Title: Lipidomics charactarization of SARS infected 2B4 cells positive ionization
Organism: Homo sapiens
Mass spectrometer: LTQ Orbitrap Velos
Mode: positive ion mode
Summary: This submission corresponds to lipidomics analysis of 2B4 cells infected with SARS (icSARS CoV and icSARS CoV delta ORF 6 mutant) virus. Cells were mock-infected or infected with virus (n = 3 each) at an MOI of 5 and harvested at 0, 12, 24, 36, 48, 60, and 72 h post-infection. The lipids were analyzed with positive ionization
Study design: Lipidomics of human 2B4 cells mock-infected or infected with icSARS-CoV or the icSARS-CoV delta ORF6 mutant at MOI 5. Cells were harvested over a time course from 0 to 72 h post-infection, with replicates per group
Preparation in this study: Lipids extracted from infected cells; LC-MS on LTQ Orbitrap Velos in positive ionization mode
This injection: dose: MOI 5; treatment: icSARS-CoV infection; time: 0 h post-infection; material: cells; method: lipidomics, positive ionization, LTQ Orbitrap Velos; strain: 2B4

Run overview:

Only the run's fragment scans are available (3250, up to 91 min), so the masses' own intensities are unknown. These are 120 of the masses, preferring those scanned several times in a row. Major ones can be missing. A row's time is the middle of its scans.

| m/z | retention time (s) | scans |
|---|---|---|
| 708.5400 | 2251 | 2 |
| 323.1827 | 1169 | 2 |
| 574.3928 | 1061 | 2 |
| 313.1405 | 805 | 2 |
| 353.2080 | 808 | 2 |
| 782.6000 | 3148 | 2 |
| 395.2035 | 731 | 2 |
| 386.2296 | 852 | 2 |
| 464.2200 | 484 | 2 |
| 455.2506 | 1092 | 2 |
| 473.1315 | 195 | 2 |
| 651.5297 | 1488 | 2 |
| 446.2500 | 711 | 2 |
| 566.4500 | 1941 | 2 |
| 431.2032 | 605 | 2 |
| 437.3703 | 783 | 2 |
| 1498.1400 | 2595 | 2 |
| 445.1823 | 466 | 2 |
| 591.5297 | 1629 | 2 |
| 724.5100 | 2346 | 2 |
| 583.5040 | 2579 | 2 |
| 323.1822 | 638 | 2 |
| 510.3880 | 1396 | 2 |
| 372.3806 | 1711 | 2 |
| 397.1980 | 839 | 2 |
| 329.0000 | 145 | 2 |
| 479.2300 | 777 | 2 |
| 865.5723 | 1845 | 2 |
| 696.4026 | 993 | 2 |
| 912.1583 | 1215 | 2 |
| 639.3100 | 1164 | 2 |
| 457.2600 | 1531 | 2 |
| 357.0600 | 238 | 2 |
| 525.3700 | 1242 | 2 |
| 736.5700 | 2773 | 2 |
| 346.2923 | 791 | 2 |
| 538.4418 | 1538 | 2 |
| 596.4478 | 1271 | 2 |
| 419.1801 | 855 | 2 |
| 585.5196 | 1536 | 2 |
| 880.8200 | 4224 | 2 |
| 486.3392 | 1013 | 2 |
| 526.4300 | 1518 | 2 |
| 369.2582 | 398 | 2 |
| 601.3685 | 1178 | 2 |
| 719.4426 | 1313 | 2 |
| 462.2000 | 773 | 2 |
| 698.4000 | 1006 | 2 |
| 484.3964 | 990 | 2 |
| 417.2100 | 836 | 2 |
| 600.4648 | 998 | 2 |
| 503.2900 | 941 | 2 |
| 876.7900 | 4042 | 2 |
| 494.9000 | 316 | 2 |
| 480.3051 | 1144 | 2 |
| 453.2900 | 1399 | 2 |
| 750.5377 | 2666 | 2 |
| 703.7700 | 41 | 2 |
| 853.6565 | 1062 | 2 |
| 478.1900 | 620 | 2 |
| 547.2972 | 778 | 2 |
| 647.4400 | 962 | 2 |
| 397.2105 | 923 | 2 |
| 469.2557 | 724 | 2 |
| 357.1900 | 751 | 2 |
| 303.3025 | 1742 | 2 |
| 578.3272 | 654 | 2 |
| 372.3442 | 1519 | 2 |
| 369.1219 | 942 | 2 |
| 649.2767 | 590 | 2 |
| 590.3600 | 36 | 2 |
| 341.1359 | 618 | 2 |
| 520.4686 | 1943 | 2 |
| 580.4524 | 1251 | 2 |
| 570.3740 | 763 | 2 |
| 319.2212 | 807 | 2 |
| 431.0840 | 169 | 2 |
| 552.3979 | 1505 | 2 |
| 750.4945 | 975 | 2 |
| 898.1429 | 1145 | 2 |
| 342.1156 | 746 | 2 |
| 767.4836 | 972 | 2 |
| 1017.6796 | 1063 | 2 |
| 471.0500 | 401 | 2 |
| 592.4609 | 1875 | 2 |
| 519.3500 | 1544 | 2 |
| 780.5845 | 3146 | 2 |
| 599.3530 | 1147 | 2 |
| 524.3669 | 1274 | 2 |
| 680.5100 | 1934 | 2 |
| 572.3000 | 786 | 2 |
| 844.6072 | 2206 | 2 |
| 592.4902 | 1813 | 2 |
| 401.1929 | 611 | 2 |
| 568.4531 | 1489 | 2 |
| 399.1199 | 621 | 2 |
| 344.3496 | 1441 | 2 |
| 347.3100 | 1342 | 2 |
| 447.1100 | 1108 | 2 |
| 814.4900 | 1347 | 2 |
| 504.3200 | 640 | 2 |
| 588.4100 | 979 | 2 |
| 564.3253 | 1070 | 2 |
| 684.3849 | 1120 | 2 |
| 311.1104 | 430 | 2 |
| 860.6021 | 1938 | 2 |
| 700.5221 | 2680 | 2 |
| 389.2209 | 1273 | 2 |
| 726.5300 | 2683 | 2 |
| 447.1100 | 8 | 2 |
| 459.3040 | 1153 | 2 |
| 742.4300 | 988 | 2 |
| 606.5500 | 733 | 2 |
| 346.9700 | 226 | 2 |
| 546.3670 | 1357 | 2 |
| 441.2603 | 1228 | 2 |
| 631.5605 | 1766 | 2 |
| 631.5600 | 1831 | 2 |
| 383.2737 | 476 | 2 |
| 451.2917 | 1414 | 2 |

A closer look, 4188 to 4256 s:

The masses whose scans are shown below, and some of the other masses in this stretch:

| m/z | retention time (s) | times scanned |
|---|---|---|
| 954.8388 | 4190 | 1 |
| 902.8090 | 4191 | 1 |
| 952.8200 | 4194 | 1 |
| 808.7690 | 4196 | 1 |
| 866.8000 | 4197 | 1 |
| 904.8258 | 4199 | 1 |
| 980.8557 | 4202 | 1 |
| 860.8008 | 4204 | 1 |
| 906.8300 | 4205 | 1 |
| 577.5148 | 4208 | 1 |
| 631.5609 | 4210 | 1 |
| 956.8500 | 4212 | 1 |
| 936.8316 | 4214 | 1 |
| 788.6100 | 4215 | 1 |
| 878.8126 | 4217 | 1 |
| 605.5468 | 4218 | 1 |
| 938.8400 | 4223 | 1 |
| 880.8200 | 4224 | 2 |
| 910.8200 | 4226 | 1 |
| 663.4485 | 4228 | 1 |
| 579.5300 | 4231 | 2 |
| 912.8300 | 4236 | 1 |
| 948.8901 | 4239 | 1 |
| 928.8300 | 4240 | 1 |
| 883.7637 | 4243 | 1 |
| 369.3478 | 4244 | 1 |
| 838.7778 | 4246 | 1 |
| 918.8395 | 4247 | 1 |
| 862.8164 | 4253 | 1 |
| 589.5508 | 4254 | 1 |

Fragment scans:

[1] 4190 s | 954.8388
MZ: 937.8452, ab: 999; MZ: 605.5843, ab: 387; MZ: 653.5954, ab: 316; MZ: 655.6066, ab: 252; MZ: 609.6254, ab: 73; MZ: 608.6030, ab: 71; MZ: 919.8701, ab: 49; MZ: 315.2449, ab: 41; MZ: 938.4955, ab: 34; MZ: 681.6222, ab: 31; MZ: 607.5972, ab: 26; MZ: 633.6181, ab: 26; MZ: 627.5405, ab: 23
Best ion formula, uncertain: C61H112NO6+. A better scan would help confirm this.

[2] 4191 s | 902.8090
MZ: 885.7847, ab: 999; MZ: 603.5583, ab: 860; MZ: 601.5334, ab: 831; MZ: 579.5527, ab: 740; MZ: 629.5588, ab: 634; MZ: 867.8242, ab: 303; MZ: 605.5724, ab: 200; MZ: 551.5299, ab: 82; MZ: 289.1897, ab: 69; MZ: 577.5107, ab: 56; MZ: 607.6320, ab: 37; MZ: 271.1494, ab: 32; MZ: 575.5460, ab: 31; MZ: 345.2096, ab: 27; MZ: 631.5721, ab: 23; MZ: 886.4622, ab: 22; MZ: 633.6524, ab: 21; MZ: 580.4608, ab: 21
Fragment formulas: 885.7847 C57H105O6+, 601.5334 C36H73O6+. Composition C57H108NO6+; not identified further.

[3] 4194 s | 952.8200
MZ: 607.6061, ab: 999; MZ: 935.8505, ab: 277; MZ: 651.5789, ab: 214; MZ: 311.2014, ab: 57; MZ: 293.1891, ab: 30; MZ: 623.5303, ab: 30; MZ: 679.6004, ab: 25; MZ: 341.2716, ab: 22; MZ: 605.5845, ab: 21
Composition C61H110NO6+; not identified further. A better scan would help confirm this.

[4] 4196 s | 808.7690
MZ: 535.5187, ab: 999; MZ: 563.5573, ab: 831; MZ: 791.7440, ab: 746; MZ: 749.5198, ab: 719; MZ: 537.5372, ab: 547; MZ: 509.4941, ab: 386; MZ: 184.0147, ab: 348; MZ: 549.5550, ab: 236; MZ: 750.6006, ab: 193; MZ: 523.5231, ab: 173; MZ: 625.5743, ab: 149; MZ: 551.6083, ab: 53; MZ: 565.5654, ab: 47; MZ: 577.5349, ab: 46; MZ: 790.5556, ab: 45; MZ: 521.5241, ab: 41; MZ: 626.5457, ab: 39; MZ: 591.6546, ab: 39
Assigned product ions: 791.7440 C51H99O5+, 549.5550 C37H73O2+. Best ion formula, uncertain: C51H102NO5+.

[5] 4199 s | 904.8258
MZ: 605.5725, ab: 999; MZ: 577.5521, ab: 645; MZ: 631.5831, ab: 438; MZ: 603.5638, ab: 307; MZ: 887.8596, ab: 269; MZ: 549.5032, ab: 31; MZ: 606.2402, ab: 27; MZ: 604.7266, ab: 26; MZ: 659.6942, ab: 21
Best ion formula, uncertain: C57H110NO6+. A better scan would help confirm this.

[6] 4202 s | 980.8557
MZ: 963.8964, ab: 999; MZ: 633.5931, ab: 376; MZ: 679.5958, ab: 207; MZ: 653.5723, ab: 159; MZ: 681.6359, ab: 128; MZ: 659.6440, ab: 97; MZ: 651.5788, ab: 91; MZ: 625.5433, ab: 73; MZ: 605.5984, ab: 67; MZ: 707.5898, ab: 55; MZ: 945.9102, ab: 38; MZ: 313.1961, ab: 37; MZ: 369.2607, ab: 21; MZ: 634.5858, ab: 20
Fragment formulas: 679.5958 C46H79O3+, 633.5931 C45H77O+. Best ion formula, uncertain: C63H114NO6+. Some main peaks are unassigned, so the spectrum may be mixed.

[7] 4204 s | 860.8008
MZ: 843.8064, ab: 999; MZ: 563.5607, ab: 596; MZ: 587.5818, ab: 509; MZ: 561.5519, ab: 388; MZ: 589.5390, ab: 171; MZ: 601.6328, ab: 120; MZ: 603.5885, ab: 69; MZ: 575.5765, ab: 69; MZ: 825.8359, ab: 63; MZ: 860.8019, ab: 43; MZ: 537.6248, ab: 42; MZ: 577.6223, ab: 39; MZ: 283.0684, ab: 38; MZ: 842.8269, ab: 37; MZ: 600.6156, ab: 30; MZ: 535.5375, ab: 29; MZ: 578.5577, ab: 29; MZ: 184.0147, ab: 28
Best ion formula, uncertain: C55H106NO5+.

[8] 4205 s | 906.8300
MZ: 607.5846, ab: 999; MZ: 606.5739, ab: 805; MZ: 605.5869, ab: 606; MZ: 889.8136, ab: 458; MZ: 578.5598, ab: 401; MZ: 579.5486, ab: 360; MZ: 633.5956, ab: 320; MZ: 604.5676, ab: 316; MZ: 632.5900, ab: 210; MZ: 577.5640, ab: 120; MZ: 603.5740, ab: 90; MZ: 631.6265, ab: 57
Best ion formula, uncertain: C57H110NO6+. What was isolated is the M+2 isotope of that ion.

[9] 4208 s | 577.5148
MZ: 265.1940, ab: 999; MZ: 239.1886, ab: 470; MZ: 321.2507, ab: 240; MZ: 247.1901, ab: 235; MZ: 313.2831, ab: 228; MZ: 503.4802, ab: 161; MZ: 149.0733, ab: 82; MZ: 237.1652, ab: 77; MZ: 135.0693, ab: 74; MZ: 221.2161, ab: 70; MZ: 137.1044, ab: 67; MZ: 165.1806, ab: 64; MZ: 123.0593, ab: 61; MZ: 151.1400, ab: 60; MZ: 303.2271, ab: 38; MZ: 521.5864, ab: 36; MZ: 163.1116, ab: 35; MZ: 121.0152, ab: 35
Best ion formula, uncertain: C37H69O4+. A better scan would help confirm this.

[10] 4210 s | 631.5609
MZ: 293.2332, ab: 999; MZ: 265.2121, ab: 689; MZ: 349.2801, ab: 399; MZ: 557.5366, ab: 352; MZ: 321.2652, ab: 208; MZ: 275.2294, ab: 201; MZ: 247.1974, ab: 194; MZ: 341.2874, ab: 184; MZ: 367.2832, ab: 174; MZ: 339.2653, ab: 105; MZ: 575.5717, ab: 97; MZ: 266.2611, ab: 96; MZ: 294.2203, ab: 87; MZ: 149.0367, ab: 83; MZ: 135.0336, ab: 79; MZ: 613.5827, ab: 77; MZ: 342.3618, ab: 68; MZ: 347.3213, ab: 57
Best ion formula, uncertain: C41H75O4+. A better scan would help confirm this. Some main peaks are unassigned, so the spectrum may be mixed.

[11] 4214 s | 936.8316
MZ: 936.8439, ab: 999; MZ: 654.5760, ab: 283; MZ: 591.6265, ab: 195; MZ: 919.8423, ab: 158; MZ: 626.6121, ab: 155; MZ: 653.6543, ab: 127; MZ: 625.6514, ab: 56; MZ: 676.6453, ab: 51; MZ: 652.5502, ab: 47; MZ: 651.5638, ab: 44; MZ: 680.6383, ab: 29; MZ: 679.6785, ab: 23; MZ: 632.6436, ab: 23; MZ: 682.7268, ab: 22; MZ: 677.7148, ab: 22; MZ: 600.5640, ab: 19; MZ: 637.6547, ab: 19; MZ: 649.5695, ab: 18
Best ion formula, uncertain: C61H110NO5+. A better scan would help confirm this.

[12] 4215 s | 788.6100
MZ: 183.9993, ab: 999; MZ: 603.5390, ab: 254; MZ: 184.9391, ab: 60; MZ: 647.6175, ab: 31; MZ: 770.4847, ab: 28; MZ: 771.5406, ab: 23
Tentatively the lipid PC 36:1 (C44H86NO8P, [M+H]+). A better scan would help confirm this.

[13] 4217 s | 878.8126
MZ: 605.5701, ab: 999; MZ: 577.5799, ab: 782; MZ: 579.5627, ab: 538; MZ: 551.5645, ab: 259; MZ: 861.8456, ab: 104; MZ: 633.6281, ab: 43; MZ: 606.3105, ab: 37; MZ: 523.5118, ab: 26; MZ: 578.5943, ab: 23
Composition C55H108NO6+; not identified further. A better scan would help confirm this.

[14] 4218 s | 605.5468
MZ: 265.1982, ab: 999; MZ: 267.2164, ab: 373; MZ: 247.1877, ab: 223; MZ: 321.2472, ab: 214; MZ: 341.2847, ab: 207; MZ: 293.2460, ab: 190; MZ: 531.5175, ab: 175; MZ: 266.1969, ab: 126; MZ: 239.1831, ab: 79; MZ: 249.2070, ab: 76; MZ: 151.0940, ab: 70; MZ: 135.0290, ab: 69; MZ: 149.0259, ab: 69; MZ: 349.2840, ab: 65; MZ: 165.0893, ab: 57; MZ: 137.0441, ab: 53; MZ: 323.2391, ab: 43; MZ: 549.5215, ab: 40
Composition C39H73O4+; not identified further. A better scan would help confirm this.

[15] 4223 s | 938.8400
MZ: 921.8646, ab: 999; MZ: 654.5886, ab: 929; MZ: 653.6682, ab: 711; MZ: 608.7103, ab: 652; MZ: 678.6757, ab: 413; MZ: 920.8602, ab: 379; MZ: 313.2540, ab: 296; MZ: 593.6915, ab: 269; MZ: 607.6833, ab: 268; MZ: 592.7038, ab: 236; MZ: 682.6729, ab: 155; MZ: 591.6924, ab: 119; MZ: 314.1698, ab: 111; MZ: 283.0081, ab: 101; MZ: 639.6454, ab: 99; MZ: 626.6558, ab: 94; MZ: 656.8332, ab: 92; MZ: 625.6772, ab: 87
Best ion formula, uncertain: C61H110NO5+. What was isolated is the M+2 isotope of that ion.

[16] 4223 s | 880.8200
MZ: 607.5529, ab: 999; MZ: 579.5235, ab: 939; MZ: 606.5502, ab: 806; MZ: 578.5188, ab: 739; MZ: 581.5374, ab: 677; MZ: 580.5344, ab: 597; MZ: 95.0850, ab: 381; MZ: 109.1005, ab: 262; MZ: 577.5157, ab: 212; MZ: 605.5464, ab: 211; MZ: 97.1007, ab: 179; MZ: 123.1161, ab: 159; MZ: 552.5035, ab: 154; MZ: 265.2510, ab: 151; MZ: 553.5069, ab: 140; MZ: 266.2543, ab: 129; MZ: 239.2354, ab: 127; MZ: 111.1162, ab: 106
Best ion formula, uncertain: C55H108NO6+. What was isolated is the M+2 isotope of that ion.

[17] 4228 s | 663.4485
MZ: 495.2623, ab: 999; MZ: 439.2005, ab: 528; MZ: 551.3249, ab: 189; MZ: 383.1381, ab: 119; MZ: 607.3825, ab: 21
Peaks explained: 551.3249 C34H48O4P+, 495.2623 C30H40O4P+, 439.2005 C26H32O4P+. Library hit: Tris(2,4-di-tert-butylphenyl)phosphate; C42H63O4P; [M+H]+; CC(C)(C)c1ccc(OP(=O)(Oc2ccc(C(C)(C)C)cc2C(C)(C)C)Oc2ccc(C(C)(C)C)cc2C(C)(C)C)c(C(C)(C)C)c1. (Organic phosphoric acids and derivatives)

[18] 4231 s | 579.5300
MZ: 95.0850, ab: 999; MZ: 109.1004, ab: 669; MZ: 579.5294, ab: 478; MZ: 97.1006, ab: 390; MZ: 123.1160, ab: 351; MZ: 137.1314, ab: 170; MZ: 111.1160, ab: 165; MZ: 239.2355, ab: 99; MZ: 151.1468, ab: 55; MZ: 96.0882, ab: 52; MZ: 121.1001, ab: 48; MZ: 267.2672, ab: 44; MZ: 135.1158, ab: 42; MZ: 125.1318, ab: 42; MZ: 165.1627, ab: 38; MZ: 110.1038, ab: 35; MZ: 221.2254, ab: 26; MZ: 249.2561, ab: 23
Fragments: 109.1004 C8H13+, 95.0850 C7H11+. Best ion formula, uncertain: C37H71O4+.

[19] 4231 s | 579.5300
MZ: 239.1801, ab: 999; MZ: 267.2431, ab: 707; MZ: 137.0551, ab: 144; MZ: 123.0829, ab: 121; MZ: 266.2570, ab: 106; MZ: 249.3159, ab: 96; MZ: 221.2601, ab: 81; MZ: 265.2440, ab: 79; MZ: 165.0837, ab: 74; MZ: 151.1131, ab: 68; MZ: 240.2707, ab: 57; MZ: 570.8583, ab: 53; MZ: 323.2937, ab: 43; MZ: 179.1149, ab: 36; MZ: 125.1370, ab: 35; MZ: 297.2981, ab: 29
Composition C37H71O4+; not identified further. A better scan would help confirm this.

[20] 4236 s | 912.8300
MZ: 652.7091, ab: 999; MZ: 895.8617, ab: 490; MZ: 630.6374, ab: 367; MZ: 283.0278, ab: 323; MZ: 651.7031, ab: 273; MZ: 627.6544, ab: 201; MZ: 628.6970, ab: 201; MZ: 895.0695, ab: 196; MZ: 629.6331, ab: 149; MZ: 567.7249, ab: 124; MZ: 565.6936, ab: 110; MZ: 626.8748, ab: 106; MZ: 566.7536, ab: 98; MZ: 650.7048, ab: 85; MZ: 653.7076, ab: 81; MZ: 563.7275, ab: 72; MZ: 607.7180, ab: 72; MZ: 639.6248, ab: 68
Best ion formula, uncertain: C59H110NO5+. A better scan would help confirm this.

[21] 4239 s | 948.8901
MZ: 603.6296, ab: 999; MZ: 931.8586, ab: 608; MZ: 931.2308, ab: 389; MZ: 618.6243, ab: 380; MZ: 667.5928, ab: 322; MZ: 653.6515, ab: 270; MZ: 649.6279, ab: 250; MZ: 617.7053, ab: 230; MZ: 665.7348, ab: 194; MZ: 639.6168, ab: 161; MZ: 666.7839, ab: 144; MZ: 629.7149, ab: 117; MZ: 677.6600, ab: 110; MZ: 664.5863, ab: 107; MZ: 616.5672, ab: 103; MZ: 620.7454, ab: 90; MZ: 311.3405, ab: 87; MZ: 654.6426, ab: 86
Assigned ions: 931.8586 C60H115O6+, 664.5863 C41H78NO5+. Composition C60H118NO6+; not identified further. Likely class: Glycerolipids.

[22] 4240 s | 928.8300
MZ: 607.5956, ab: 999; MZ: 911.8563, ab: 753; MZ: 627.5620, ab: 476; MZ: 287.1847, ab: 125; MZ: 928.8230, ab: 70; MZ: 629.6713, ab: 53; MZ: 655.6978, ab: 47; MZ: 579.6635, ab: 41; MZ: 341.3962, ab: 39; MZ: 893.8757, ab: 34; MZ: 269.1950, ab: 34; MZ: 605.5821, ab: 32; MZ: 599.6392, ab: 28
Assigned ions: 607.5956 C40H79O3+, 287.1847 C15H27O5+. Best ion formula, uncertain: C59H110NO6+.

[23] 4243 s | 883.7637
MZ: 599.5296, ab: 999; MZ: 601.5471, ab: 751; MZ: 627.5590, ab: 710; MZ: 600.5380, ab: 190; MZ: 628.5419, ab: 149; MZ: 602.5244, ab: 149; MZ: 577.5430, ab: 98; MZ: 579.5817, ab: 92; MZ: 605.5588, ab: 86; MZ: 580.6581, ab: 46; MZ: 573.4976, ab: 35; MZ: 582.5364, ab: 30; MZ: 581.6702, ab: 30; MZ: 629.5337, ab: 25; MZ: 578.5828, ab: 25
Composition C55H104NaO6+; not identified further. A better scan would help confirm this.

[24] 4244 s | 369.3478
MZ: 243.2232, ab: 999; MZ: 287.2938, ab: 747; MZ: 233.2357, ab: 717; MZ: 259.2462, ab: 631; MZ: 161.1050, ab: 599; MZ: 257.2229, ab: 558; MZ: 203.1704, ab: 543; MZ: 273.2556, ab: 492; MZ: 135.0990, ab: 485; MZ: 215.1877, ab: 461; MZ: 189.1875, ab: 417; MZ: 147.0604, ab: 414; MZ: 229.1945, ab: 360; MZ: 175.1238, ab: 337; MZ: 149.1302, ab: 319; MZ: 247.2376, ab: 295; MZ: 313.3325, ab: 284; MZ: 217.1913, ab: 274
Best ion formula, uncertain: C27H45+. A better scan would help confirm this. Some main peaks are unassigned, so the spectrum may be mixed.

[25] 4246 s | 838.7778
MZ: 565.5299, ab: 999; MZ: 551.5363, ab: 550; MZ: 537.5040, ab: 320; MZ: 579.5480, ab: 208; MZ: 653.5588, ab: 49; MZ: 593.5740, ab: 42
Best ion formula, uncertain: C52H104NO6+. A better scan would help confirm this.

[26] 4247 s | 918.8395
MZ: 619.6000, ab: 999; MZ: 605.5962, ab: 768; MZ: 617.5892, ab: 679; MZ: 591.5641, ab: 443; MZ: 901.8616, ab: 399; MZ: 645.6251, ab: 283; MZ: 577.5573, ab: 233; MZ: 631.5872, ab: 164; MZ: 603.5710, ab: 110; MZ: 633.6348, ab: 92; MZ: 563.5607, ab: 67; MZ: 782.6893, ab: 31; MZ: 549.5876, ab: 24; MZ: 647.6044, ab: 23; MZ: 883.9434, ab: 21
Best ion formula, uncertain: C58H112NO6+. A better scan would help confirm this.

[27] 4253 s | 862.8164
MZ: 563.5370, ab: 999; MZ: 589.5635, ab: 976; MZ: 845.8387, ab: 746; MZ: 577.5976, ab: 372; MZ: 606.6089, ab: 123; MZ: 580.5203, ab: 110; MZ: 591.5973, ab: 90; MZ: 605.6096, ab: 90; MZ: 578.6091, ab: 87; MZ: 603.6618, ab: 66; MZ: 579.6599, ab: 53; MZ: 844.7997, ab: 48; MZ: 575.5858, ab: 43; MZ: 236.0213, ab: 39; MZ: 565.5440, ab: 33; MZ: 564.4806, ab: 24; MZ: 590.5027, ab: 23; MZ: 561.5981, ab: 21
Best ion formula, uncertain: C55H108NO5+. A better scan would help confirm this.

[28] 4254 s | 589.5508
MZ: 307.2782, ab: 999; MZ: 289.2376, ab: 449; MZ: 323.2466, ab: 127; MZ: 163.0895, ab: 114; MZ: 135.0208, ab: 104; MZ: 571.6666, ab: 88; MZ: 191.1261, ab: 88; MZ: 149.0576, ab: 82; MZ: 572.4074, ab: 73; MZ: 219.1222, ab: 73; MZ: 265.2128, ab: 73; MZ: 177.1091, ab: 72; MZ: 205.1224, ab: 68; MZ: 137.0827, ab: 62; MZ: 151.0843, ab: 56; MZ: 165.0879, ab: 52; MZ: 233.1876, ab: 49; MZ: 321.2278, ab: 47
Best ion formula, uncertain: C39H73O3+. A better scan would help confirm this. Some main peaks are unassigned, so the spectrum may be mixed.

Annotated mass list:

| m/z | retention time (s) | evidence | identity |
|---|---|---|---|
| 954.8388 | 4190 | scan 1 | tentatively C61H112NO6+ |
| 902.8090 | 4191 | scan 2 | C57H108NO6+ |
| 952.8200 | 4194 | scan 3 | probably C61H110NO6+ |
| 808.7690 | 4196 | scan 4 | tentatively C51H102NO5+ |
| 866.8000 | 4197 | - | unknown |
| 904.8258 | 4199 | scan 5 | tentatively C57H110NO6+ |
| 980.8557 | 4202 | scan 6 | tentatively C63H114NO6+ (the spectrum may be mixed) |
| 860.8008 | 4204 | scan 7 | tentatively C55H106NO5+ |
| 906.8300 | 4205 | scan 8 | perhaps an isotope peak of C57H110NO6+ |
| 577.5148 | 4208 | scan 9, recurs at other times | tentatively C37H69O4+ (perhaps background, or a peak's tail) |
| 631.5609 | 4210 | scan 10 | tentatively C41H75O4+ (the spectrum may be mixed) |
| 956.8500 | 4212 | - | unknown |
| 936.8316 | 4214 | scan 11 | tentatively C61H110NO5+ |
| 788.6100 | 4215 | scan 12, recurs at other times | tentatively PC 36:1, C44H86NO8P [M+H]+ (perhaps background, or a peak's tail) |
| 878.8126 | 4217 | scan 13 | probably C55H108NO6+ |
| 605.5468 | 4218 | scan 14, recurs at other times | probably C39H73O4+ (perhaps background, or a peak's tail) |
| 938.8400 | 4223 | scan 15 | perhaps an isotope peak of C61H110NO5+ |
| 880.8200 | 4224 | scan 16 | perhaps an isotope peak of C55H108NO6+ |
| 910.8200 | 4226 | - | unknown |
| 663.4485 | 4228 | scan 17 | putatively Tris(2,4-di-tert-butylphenyl)phosphate, C42H63O4P [M+H]+, usually a lab contaminant |
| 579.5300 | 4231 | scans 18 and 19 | tentatively C37H71O4+ |
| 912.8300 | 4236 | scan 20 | tentatively C59H110NO5+ |
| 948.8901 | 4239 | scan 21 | C60H118NO6+ |
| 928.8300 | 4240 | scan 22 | tentatively C59H110NO6+ |
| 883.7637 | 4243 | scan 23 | probably C55H104NaO6+ |
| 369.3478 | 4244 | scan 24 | tentatively C27H45+ (the spectrum may be mixed) |
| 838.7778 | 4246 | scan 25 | tentatively C52H104NO6+ |
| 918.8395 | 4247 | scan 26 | tentatively C58H112NO6+ |
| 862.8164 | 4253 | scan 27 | tentatively C55H108NO5+ |
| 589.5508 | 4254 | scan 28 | tentatively C39H73O3+ (the spectrum may be mixed) |